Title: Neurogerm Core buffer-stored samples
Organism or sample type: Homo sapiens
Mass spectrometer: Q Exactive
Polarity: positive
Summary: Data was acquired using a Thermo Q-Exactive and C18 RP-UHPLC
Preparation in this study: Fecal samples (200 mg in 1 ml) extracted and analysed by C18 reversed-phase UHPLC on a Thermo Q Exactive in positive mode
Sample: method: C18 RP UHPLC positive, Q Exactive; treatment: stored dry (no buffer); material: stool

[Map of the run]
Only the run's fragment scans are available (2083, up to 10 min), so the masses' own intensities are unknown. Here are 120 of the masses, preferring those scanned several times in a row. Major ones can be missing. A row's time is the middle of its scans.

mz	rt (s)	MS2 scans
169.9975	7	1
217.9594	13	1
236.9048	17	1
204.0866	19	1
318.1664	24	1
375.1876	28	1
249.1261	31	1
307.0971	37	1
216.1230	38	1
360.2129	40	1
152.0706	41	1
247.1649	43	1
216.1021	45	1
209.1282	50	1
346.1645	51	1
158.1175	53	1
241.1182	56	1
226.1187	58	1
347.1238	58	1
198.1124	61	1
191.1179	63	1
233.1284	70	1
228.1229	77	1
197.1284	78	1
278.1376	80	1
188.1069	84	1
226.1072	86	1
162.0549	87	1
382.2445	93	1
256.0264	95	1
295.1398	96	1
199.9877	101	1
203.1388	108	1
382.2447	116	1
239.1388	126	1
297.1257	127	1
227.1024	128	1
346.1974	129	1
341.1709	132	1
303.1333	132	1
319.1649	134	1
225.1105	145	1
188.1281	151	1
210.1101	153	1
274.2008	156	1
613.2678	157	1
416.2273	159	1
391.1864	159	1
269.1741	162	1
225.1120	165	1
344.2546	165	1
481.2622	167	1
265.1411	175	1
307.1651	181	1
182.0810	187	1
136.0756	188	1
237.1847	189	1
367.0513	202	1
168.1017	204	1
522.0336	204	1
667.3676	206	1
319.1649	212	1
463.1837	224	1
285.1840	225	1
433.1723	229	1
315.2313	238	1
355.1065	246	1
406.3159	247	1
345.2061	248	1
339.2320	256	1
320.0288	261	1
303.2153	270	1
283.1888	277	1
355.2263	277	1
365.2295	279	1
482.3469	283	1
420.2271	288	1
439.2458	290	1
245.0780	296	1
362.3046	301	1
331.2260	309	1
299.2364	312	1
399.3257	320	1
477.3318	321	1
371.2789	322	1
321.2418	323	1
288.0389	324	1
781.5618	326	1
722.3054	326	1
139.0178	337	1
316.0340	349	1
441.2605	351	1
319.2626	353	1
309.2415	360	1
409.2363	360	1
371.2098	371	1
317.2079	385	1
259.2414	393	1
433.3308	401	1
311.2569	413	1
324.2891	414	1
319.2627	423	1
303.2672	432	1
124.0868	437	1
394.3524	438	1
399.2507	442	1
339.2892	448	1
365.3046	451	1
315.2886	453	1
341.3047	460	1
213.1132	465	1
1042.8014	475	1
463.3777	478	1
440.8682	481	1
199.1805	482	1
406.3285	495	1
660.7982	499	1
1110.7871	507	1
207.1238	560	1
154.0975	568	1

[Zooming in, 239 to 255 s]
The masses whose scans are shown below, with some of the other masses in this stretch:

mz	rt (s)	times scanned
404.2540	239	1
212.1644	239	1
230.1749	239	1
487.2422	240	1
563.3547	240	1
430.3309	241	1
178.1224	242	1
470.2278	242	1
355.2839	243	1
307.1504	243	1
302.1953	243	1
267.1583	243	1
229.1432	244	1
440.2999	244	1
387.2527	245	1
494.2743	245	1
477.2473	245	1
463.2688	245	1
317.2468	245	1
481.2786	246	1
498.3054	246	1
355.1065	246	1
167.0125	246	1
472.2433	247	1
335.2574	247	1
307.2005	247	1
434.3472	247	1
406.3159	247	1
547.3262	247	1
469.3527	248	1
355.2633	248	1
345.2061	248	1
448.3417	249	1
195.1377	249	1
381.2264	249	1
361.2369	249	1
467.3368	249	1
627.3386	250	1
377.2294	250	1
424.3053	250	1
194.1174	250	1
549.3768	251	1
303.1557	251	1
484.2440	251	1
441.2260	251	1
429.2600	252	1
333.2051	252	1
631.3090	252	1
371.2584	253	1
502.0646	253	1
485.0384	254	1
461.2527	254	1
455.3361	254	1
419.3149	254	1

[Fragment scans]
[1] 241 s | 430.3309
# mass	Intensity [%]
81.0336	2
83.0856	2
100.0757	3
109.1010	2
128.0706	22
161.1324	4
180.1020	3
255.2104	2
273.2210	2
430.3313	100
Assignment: The ion is C27H44NO3+. Estimated probability 1.00.
Fragment ions: 81.0336: C5H5O+ | 83.0856: C6H11+ | 100.0757: C5H10NO+ | 109.1010: C8H13+ | 128.0706: C6H10NO2+ | 161.1324: C12H17+ | 180.1020: C10H14NO2+ | 255.2104: C19H27+ | 273.2210: C19H29O+ | 430.3313: precursor

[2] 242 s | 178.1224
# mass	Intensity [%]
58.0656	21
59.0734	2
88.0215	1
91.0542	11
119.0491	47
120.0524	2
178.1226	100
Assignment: The ion is C11H16NO+. Estimated probability 1.00.
Fragment ions: 58.0656: C3H8N+ | 91.0542: C7H7+ loss of C4H9NO | 119.0491: C8H7O+ loss of C3H9N | 178.1226: precursor
Ranked candidates for C11H16NO [M]+: (3-formylphenyl)methyl-trimethylazanium, C[N+](C)(C)Cc1cccc(C=O)c1 (0.34) | (2-formylphenyl)methyl-trimethylazanium, C[N+](C)(C)Cc1ccccc1C=O (0.27) | trimethyl(phenacyl)azanium, C[N+](C)(C)CC(=O)c1ccccc1 (0.16) | (4-formylphenyl)methyl-trimethylazanium, C[N+](C)(C)Cc1ccc(C=O)cc1 (0.04) | none of these (0.19)

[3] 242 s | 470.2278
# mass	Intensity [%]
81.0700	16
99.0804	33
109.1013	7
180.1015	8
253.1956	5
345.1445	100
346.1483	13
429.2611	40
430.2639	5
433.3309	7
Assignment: By mass alone: 109.1013 C8H13+, 99.0804 C6H11O+, 81.0700 C6H9+.

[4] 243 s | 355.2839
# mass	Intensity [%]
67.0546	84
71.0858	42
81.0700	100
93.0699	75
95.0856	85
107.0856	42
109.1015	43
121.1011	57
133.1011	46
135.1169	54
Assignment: Ion C21H39O4+, likely [M+H]+ of C21H38O4; structure open. Estimated probability 0.82.
Fragment ions: 67.0546: C5H7+ | 71.0858: C5H11+ | 81.0700: C6H9+ | 93.0699: C7H9+ | 95.0856: C7H11+ | 107.0856: C8H11+ | 109.1015: C8H13+ | 121.1011: C9H13+ | 133.1011: C10H13+ | 135.1169: C10H15+

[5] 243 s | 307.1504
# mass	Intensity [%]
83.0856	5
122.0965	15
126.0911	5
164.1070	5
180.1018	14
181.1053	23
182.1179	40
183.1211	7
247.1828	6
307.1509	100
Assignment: The ion is C15H24NaO5+. Another ion of the same compound would help confirm this.

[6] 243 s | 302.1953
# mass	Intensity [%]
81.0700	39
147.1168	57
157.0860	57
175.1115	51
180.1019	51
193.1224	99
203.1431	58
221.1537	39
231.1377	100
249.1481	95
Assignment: Ion C15H28NO5+, likely [M+NH4]+ of C15H24O5; structure open. Estimated probability 0.97.
Fragment ions: 81.0700: C6H9+ | 147.1168: C11H15+ | 157.0860: C8H13O3+ | 175.1115: C12H15O+ | 193.1224: C12H17O2+ | 203.1431: C14H19O+ | 221.1537: C14H21O2+ | 231.1377: C15H19O2+ | 249.1481: C15H21O3+ loss of 2 H2O + NH3

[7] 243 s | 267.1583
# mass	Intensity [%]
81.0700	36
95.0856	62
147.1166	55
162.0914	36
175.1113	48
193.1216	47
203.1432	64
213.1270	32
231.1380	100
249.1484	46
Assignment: Elutes with scan 6, and the two masses fit one molecule, C15H24O5, as [M+NH4]+ there and [M+H-H2O]+ here. So this ion is probably C15H23O4+.
Fragment ions: 81.0700: C6H9+ | 95.0856: C7H11+ | 147.1166: C11H15+ | 175.1113: C12H15O+ loss of C3H8O3 | 193.1216: C12H17O2+ loss of C3H6O2 | 203.1432: C14H19O+ loss of CH2O2 + H2O | 213.1270: C15H17O+ loss of 3 H2O | 231.1380: C15H19O2+ loss of 2 H2O | 249.1484: C15H21O3+ loss of H2O

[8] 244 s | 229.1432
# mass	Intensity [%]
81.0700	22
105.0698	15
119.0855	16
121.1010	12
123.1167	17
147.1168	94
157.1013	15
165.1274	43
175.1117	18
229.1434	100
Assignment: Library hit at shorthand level: FA 12:2;O2 | C12H20O4 | [M+H]+. Only the carbons, unsaturation and extra oxygens of the chain are known.
Fragment ions: 81.0700: C6H9+ | 105.0698: C8H9+ | 119.0855: C9H11+ | 121.1010: C9H13+ | 123.1167: C9H15+ | 147.1168: C11H15+ | 157.1013: C12H13+ | 165.1274: C11H17O+ loss of CH2O2 + H2O | 175.1117: C12H15O+ loss of 3 H2O | 229.1434: precursor

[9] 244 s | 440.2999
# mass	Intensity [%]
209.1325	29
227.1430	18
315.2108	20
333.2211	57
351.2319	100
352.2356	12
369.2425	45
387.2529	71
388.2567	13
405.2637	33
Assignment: Ion C24H42NO6+, likely [M+NH4]+ of C24H38O6; structure open. Estimated probability 0.90.
Fragment ions: 209.1325: C16H17+ | 227.1430: C16H19O+ | 351.2319: C24H31O2+ | 369.2425: C24H33O3+ | 387.2529: C24H35O4+ loss of 2 H2O + NH3 | 405.2637: C24H37O5+ loss of H2O + NH3
Ranked candidates for C24H38O6 [M+NH4]+: CC(CCC(=O)O)C1CCC2C3C(=O)C(O)C4CC(O)CCC4(C)C3CC(O)C12C (0.15) | CC(CCC(=O)O)C1CCC2C3C(O)CC4CC(O)CCC4(C)C3C(=O)C(O)C12C (0.11) | CC(CCC(=O)O)C1CCC2C3C(O)CC4CC(=O)C(O)CC4(C)C3CC(O)C12C (0.05) | none of these (0.69)

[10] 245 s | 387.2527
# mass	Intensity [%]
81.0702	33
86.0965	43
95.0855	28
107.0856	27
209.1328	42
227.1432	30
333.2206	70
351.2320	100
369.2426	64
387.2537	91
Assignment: Elutes with scan 9, and together they fit one molecule, C24H38O6, as [M+NH4]+ there and [M+H-2H2O]+ here. Without that clue: Losses from the precursor: H2O to 369.2426, 2 H2O to 351.2320, 3 H2O to 333.2206. By mass alone: 107.0856 C8H11+, 95.0855 C7H11+, 86.0965 C5H12N+, 81.0702 C6H9+.

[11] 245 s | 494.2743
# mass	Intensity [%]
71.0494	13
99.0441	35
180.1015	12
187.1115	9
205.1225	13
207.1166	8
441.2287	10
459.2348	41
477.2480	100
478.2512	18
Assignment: Ion C26H40NO8+, likely [M+NH4]+ of C26H36O8; structure open. Estimated probability 0.90.
Fragment ions: 71.0494: C4H7O+ | 99.0441: C5H7O2+ | 180.1015: C10H14NO2+ | 187.1115: C13H15O+ | 205.1225: C13H17O2+ | 207.1166: C16H15+ | 441.2287: C26H33O6+ loss of 2 H2O + NH3 | 477.2480: C26H37O8+ loss of NH3

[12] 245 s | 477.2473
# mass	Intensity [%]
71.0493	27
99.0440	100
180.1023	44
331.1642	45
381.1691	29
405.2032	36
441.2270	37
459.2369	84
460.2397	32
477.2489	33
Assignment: Appears at about the same time as scan 11, and the two masses fit one molecule, C26H36O8, as [M+NH4]+ there and [M+H]+ here. So this ion is probably C26H37O8+.
Fragment ions: 71.0493: C4H7O+ | 99.0440: C5H7O2+ | 381.1691: C23H25O5+ | 441.2270: C26H33O6+ loss of 2 H2O | 459.2369: C26H35O7+ loss of H2O | 477.2489: precursor

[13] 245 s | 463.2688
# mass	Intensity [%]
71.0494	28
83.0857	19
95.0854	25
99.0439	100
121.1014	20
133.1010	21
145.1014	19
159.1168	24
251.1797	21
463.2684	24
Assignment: The ion is C26H39O7+. Estimated probability 1.00.
Fragment ions: 71.0494: C4H7O+ | 83.0857: C6H11+ | 95.0854: C7H11+ | 99.0439: C5H7O2+ | 121.1014: C9H13+ | 133.1010: C10H13+ | 145.1014: C11H13+ | 159.1168: C12H15+ | 251.1797: C19H23+ | 463.2684: precursor

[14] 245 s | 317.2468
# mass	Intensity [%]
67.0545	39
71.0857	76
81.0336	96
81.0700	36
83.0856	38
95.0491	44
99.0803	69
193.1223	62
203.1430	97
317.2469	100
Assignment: The ion is C21H33O2+. Estimated probability 0.99.
Fragment ions: 67.0545: C5H7+ | 71.0857: C5H11+ | 81.0336: C5H5O+ | 81.0700: C6H9+ | 83.0856: C6H11+ | 95.0491: C6H7O+ | 99.0803: C6H11O+ | 193.1223: C12H17O2+ | 203.1430: C14H19O+ | 317.2469: precursor

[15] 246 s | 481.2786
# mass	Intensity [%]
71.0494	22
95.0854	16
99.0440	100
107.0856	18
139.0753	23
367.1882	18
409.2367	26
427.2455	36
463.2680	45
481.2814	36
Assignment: Ion C26H41O8+, likely [M+H]+ of C26H40O8; structure open. Estimated probability 0.79.
Fragment ions: 71.0494: C4H7O+ | 95.0854: C7H11+ | 99.0440: C5H7O2+ | 107.0856: C8H11+ | 139.0753: C8H11O2+ | 409.2367: C26H33O4+ | 463.2680: C26H39O7+ loss of H2O | 481.2814: precursor

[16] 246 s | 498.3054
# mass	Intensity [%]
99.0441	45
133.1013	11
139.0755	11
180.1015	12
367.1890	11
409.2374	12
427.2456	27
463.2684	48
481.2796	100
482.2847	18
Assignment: Elutes with scan 15, and together they fit one molecule, C26H40O8, as [M+H]+ there and [M+NH4]+ here. That would make the ion C26H44NO8+.
Fragment ions: 99.0441: C5H7O2+ | 133.1013: C10H13+ | 139.0755: C8H11O2+ | 180.1015: C10H14NO2+ | 367.1890: C23H27O4+ | 409.2374: C26H33O4+ | 463.2684: C26H39O7+ loss of H2O + NH3 | 481.2796: C26H41O8+ loss of NH3

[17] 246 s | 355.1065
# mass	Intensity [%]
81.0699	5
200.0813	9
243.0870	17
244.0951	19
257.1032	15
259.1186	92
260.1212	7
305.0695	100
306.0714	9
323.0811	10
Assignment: Ion C14H19N4O5S+, likely [M+H]+ of C14H18N4O5S; structure open. Estimated probability 0.96.
Fragment ions: 81.0699: C6H9+ | 200.0813: C11H10N3O+ | 243.0870: C12H11N4O2+ | 244.0951: C12H12N4O2+• | 257.1032: C13H13N4O2+ | 259.1186: C13H15N4O2+ loss of CH4O3S | 305.0695: C13H13N4O3S+ | 323.0811: C13H15N4O4S+ loss of CH4O

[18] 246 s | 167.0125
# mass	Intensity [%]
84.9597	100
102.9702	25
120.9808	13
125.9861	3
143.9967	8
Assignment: Reads as inorganic or metal-containing ion. Estimated probability 0.80.

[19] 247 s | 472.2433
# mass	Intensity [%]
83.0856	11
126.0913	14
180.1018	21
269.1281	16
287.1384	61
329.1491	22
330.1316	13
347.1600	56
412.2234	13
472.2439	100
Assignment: Ion C25H34N3O6+, likely [M+H]+ of C25H33N3O6; structure open. Estimated probability 0.92.
Fragment ions: 83.0856: C6H11+ | 126.0913: C7H12NO+ | 180.1018: C10H14NO2+ | 269.1281: C16H17N2O2+ | 287.1384: C16H19N2O3+ | 329.1491: C18H21N2O4+ | 347.1600: C18H23N2O5+ | 412.2234: C23H30N3O4+ loss of C2H4O2 | 472.2439: precursor

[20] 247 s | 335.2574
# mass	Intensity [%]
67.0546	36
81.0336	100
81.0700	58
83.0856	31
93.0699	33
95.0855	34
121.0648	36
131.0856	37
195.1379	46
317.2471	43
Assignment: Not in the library, but it fragments like 14-(hydroxymethyl)-5,9-dimethyltetracyclo[11.2.1.0,.0,]hexadecan-5-ol (CC1(O)CCCC2(C)C1CCC13CC(CO)C(CCC12)C3) offset by +42.0106 = +C2H2O. That gives C21H34O3 ([M+H]+). The formula is firmer than the structure.
Fragment ions: 67.0546: C5H7+ | 81.0336: C5H5O+ | 81.0700: C6H9+ | 83.0856: C6H11+ | 93.0699: C7H9+ | 95.0855: C7H11+ | 121.0648: C8H9O+ | 131.0856: C10H11+

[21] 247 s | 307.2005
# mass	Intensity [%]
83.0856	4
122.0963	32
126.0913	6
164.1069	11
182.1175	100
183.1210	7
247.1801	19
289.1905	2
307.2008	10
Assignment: Tentative composition C17H27N2O3+. Estimated probability 0.51.
Fragment ions: 122.0963: C8H12N+ | 126.0913: C7H12NO+ | 164.1069: C10H14NO+ | 182.1175: C10H16NO2+ | 247.1801: C15H23N2O+ loss of C2H4O2 | 307.2008: precursor

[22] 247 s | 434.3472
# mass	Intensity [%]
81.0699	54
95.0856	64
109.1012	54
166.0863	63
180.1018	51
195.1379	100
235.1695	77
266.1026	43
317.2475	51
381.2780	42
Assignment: By mass alone: 109.1012 C8H13+, 95.0856 C7H11+, 81.0699 C6H9+. Formula candidates: C23H48NO6+, score 0.41.

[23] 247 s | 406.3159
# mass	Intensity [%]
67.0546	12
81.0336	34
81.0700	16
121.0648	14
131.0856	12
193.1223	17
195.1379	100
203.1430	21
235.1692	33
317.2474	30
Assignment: Ion C21H44NO6+, likely [M+NH4]+ of C21H40O6; structure open. Estimated probability 0.93.
Fragment ions: 67.0546: C5H7+ | 81.0336: C5H5O+ | 81.0700: C6H9+ | 121.0648: C8H9O+ | 131.0856: C10H11+ | 193.1223: C12H17O2+ | 195.1379: C12H19O2+ | 203.1430: C14H19O+ | 317.2474: C21H33O2+

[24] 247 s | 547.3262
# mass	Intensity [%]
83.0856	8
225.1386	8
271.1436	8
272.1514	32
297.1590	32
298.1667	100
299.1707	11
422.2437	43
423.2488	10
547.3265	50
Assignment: Tentative composition C32H43N4O4+. A better scan would help confirm this. Estimated probability 0.72.
Fragment ions: 83.0856: C6H11+ | 225.1386: C15H17N2+ | 271.1436: C16H19N2O2+ | 272.1514: C16H20N2O2+• | 297.1590: C18H21N2O2+ | 298.1667: C18H22N2O2+• | 422.2437: C25H32N3O3+ | 547.3265: precursor

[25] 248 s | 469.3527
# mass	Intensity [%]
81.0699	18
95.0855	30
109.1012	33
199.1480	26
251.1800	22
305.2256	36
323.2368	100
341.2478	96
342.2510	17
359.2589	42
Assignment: Ion C27H49O6+, likely [M+H]+ of C27H48O6; structure open. A better scan would help confirm this. Estimated probability 0.82.
Fragment ions: 81.0699: C6H9+ | 95.0855: C7H11+ | 109.1012: C8H13+ | 199.1480: C15H19+ | 251.1800: C19H23+

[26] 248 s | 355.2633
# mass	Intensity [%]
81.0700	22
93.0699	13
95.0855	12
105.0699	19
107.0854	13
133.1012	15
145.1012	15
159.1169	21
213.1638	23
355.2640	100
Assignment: The ion is C24H35O2+. Estimated probability 1.00. Class: Steroids and steroid derivatives.
Fragment ions: 81.0700: C6H9+ | 93.0699: C7H9+ | 95.0855: C7H11+ | 105.0699: C8H9+ | 107.0854: C8H11+ | 133.1012: C10H13+ | 145.1012: C11H13+ | 159.1169: C12H15+ | 213.1638: C16H21+ | 355.2640: precursor

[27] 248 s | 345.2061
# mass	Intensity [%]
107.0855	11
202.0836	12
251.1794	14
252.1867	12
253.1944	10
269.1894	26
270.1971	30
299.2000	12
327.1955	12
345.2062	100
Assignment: The ion is C21H29O4+. Estimated probability 0.99.
Fragment ions: 107.0855: C8H11+ | 251.1794: C19H23+ loss of C2H6O4 | 252.1867: C19H24+• | 253.1944: C19H25+ loss of C2H4O4 | 269.1894: C19H25O+ loss of C2H4O3 | 270.1971: C19H26O+• | 299.2000: C20H27O2+ loss of CH2O2 | 327.1955: C21H27O3+ loss of H2O | 345.2062: precursor

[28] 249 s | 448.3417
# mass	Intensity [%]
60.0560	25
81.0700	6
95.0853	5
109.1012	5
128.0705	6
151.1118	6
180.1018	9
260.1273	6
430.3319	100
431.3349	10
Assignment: The ion is C27H46NO4+. Estimated probability 0.92.
Fragment ions: 81.0700: C6H9+ | 95.0853: C7H11+ | 109.1012: C8H13+ | 128.0705: C6H10NO2+ | 151.1118: C10H15O+ | 180.1018: C10H14NO2+ | 430.3319: C27H44NO3+ loss of H2O

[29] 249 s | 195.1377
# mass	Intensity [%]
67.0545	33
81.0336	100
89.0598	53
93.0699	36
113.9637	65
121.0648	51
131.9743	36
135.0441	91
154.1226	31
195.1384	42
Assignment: Ion C12H19O2+, likely [M+H]+ of C12H18O2; structure open. Estimated probability 0.87.
Fragment ions: 67.0545: C5H7+ | 81.0336: C5H5O+ | 93.0699: C7H9+ | 121.0648: C8H9O+ loss of C4H10O | 195.1384: precursor

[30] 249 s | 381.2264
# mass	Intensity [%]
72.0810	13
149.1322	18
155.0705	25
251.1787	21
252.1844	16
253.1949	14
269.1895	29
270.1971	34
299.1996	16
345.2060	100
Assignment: Ion C21H33O6+, likely [M+H]+ of C21H32O6; structure open. Estimated probability 0.80.
Fragment ions: 149.1322: C11H17+ | 155.0705: C8H11O3+ | 251.1787: C19H23+ | 253.1949: C19H25+ | 269.1895: C19H25O+ | 270.1971: C19H26O+• | 299.1996: C20H27O2+ | 345.2060: C21H29O4+ loss of 2 H2O
Ranked candidates for C21H32O6 [M+H]+: CC12CCC(O)CC1CCC1C2C(=O)CC2(C)C1CCC2(O)C(O)C(=O)O (0.44) | CC12CCC(O)CC1CCC1C2C(O)CC2(C=O)C1CCC2(O)C(=O)CO (0.03) | none of these (0.53)

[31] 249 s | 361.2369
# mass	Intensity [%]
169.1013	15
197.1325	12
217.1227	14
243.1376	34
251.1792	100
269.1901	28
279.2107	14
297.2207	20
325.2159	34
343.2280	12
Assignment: The ion is C22H33O4+. Estimated probability 1.00.
Fragment ions: 169.1013: C13H13+ | 197.1325: C15H17+ | 217.1227: C14H17O2+ | 243.1376: C16H19O2+ | 251.1792: C19H23+ | 269.1901: C19H25O+ loss of C3H8O3 | 279.2107: C21H27+ | 297.2207: C21H29O+ loss of CH2O2 + H2O | 325.2159: C22H29O2+ loss of 2 H2O | 343.2280: C22H31O3+ loss of H2O

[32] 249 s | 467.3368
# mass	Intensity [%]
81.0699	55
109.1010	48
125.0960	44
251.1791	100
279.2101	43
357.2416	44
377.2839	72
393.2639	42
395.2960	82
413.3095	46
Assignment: The ion is C27H47O6+. Estimated probability 0.95.
Fragment ions: 81.0699: C6H9+ | 109.1010: C8H13+ | 125.0960: C8H13O+ | 251.1791: C19H23+ | 377.2839: C27H37O+ | 393.2639: C23H37O5+ loss of C4H10O | 395.2960: C27H39O2+

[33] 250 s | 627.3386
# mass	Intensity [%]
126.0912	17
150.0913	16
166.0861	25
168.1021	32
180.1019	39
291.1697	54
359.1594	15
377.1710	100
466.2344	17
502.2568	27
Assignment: Ion C33H47N4O8+, likely [M+H]+ of C33H46N4O8; structure open. Estimated probability 0.95. Class: Tetrapyrroles and derivatives.
Fragment ions: 126.0912: C7H12NO+ | 150.0913: C9H12NO+ | 166.0861: C9H12NO2+ | 168.1021: C9H14NO2+ | 180.1019: C10H14NO2+ | 291.1697: C16H23N2O3+ | 359.1594: C19H23N2O5+ | 377.1710: C19H25N2O6+ | 466.2344: C26H32N3O5+

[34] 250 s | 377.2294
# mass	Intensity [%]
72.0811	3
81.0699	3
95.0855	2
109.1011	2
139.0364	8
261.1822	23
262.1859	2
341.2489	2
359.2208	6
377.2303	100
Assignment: Ion C20H34NaO5+, likely [M+Na]+ of C20H34O5; structure open. Estimated probability 0.94.
Fragment ions: 81.0699: C6H9+ | 95.0855: C7H11+ | 109.1011: C8H13+ | 139.0364: C5H8NaO3+ | 261.1822: C15H26NaO2+ | 359.2208: C20H32NaO4+ loss of H2O | 377.2303: precursor

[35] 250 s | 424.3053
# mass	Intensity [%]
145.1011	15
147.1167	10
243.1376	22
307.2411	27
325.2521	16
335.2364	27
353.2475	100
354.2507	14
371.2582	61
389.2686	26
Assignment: [M+NH4]+ of C24H38O5, probably 3-alpha-7-beta-12-keto, CC(CCC(=O)O)C1CCC2C3C(O)CC4CC(O)CCC4(C)C3CC(=O)C12C. Estimated probability 0.80.
Fragment ions: 145.1011: C11H13+ | 147.1167: C11H15+ | 307.2411: C23H31+ | 325.2521: C23H33O+ | 335.2364: C24H31O+ | 353.2475: C24H33O2+ | 371.2582: C24H35O3+ loss of 2 H2O + NH3 | 389.2686: C24H37O4+ loss of H2O + NH3
Ranked candidates for C24H38O5 [M+NH4]+: 3-alpha-7-beta-12-keto, CC(CCC(=O)O)C1CCC2C3C(O)CC4CC(O)CCC4(C)C3CC(=O)C12C (0.80) | none of these (0.20)

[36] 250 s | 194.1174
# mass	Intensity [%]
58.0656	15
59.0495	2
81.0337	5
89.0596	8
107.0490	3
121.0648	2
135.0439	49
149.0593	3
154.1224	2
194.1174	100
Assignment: The ion is C11H16NO2+. Estimated probability 1.00.
Fragment ions: 58.0656: C3H8N+ | 59.0495: C3H7O+ | 81.0337: C5H5O+ | 107.0490: C7H7O+ loss of C4H9NO | 121.0648: C8H9O+ loss of C3H7NO | 135.0439: C8H7O2+ loss of C3H9N | 149.0593: C9H9O2+ loss of C2H7N | 194.1174: precursor
Ranked candidates for C11H16NO2 [M]+: (4-carboxyphenyl)methyl-trimethylazanium, C[N+](C)(C)Cc1ccc(C(=O)O)cc1 (0.15) | none of these (0.85)

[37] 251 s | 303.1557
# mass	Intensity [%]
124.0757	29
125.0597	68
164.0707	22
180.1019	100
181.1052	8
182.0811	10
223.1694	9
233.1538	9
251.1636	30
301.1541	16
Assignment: By mass alone: 125.0597 C7H9O2+, 124.0757 C7H10NO+.

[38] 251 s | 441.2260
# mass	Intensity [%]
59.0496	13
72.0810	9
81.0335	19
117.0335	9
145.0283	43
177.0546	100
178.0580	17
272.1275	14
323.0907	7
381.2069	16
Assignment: Ion C26H33O6+, likely [M+H]+ of C26H32O6; structure open. Estimated probability 0.82.
Fragment ions: 59.0496: C3H7O+ | 81.0335: C5H5O+ | 117.0335: C8H5O+ | 145.0283: C9H5O2+ | 177.0546: C10H9O3+ | 381.2069: C24H29O4+ loss of C2H4O2

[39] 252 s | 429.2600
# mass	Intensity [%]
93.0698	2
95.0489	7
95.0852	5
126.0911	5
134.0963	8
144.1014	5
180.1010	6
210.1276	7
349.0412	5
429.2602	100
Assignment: Elutes with scan 35, and the two masses fit one molecule, C24H38O5, as [M+NH4]+ there and [M+Na]+ here. From this scan alone: By mass alone: 134.0963 C9H12N+, 95.0852 C7H11+, 93.0698 C7H9+.

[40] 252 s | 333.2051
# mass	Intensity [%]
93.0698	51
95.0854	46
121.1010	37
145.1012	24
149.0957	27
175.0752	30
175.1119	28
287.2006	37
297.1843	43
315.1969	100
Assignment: Ion C20H29O4+, likely [M+H]+ of C20H28O4; structure open. Estimated probability 0.84.
Fragment ions: 93.0698: C7H9+ | 95.0854: C7H11+ | 121.1010: C9H13+ | 145.1012: C11H13+ | 149.0957: C10H13O+ | 175.0752: C11H11O2+ | 175.1119: C12H15O+ | 287.2006: C19H27O2+ loss of CH2O2 | 297.1843: C20H25O2+ loss of 2 H2O | 315.1969: C20H27O3+ loss of H2O
Ranked candidates for C20H28O4 [M+H]+: CC1CCC2(CO)C(C(=O)O)=CCCC2C1(C)CCc1ccoc1 (0.22) | CC1CC(O)C2(C)C(C(=O)O)=CCCC2C1(C)CCc1ccoc1 (0.05) | none of these (0.73)

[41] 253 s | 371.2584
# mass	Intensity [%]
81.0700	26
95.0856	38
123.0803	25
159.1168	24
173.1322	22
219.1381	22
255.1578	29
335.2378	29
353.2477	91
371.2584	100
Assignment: Elutes with scan 35, and the two masses fit one molecule, C24H38O5, as [M+NH4]+ there and [M+H-2H2O]+ here. So this ion is probably C24H35O3+.
Fragment ions: 81.0700: C6H9+ | 95.0856: C7H11+ | 123.0803: C8H11O+ | 159.1168: C12H15+ | 173.1322: C13H17+ | 219.1381: C14H19O2+ | 335.2378: C24H31O+ loss of 2 H2O | 353.2477: C24H33O2+ loss of H2O | 371.2584: precursor

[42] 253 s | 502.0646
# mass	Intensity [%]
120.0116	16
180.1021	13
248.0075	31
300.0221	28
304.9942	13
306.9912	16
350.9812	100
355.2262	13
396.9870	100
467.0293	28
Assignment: Losses from the precursor: H2O + NH3 to 467.0293.

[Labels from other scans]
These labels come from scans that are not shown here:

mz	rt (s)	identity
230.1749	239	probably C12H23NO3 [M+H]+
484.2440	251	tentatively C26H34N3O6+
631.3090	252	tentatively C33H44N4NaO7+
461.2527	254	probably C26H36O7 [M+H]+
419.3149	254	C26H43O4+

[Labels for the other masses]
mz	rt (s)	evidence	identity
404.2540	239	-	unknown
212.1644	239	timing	probably [M+H-H2O]+ of the molecule that gives 230.1749 (C12H23NO3)
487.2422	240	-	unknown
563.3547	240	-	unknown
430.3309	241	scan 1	C27H44NO3+
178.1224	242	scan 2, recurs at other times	C11H16NO+ (perhaps background, or a peak's tail)
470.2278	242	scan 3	unknown
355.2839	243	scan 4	probably C21H38O4 [M+H]+
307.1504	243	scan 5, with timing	probably [M+Na]+ of the molecule that gives 302.1953 (C15H24O5)
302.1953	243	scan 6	probably C15H24O5 [M+NH4]+
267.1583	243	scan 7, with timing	probably [M+H-H2O]+ of the molecule that gives 302.1953 (C15H24O5)
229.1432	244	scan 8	putatively FA 12:2;O2, C12H20O4 [M+H]+
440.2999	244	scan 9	probably C24H38O6 [M+NH4]+
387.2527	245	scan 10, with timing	probably [M+H-2H2O]+ of the molecule that gives 440.2999 (C24H38O6)
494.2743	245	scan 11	probably C26H36O8 [M+NH4]+
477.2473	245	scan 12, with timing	probably [M+H]+ of the molecule that gives 494.2743 (C26H36O8)
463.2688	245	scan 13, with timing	probably [M+H-H2O]+ of the molecule that gives 481.2786 (C26H40O8)
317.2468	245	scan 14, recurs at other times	C21H33O2+ (perhaps background, or a peak's tail)
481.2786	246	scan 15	probably C26H40O8 [M+H]+
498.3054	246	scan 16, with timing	probably [M+NH4]+ of the molecule that gives 481.2786 (C26H40O8)
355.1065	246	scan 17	probably C14H18N4O5S [M+H]+
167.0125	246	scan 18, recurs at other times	probably an inorganic or metal-containing ion (perhaps background, or a peak's tail)
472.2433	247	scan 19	probably C25H33N3O6 [M+H]+
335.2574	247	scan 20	probably C21H34O3 [M+H]+
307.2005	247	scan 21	tentatively C17H27N2O3+
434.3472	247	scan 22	unknown
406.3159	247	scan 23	probably C21H40O6 [M+NH4]+
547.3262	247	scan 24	tentatively C32H43N4O4+
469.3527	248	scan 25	probably C27H48O6 [M+H]+
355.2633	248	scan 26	C24H35O2+
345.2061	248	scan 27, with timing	probably [M+H-2H2O]+ of the molecule that gives 381.2264 (C21H32O6)
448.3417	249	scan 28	C27H46NO4+
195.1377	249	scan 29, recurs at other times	probably C12H18O2 [M+H]+ (perhaps background, or a peak's tail)
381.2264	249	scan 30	probably C21H32O6 [M+H]+
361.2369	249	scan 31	C22H33O4+
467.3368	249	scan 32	C27H47O6+
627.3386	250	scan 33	probably C33H46N4O8 [M+H]+
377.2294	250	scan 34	probably C20H34O5 [M+Na]+
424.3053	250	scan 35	likely 3-alpha-7-beta-12-keto, C24H38O5 [M+NH4]+
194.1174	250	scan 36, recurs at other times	C11H16NO2+ (perhaps background, or a peak's tail)
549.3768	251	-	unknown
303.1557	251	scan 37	unknown
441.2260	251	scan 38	probably C26H32O6 [M+H]+
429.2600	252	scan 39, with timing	probably [M+Na]+ of the molecule that gives 424.3053 (likely 3-alpha-7-beta-12-keto)
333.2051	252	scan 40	probably C20H28O4 [M+H]+
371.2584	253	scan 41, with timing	probably [M+H-2H2O]+ of the molecule that gives 424.3053 (likely 3-alpha-7-beta-12-keto)
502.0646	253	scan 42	unknown
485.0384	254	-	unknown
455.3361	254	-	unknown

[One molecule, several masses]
- At 239 s, 2 masses probably come from one molecule, C12H23NO3: 230.1749 [M+H]+ and 212.1644 [M+H-H2O]+.
- At 243 s, 3 masses probably come from one molecule, C15H24O5: 302.1953 [M+NH4]+, 307.1504 [M+Na]+ and 267.1583 [M+H-H2O]+.
- At 244 s, 2 masses probably come from one molecule, C24H38O6: 440.2999 [M+NH4]+ and 387.2527 [M+H-2H2O]+.
- At 245 s, 2 masses probably come from one molecule, C26H36O8: 494.2743 [M+NH4]+ and 477.2473 [M+H]+.
- At 246 s, 3 masses probably come from one molecule, C26H40O8: 481.2786 [M+H]+, 498.3054 [M+NH4]+ and 463.2688 [M+H-H2O]+.
- At 249 s, 2 masses probably come from one molecule, C21H32O6: 381.2264 [M+H]+ and 345.2061 [M+H-2H2O]+.
- At 250 s, 3 masses probably come from one molecule, likely 3-alpha-7-beta-12-keto (C24H38O5): 424.3053 [M+NH4]+, 429.2600 [M+Na]+ and 371.2584 [M+H-2H2O]+.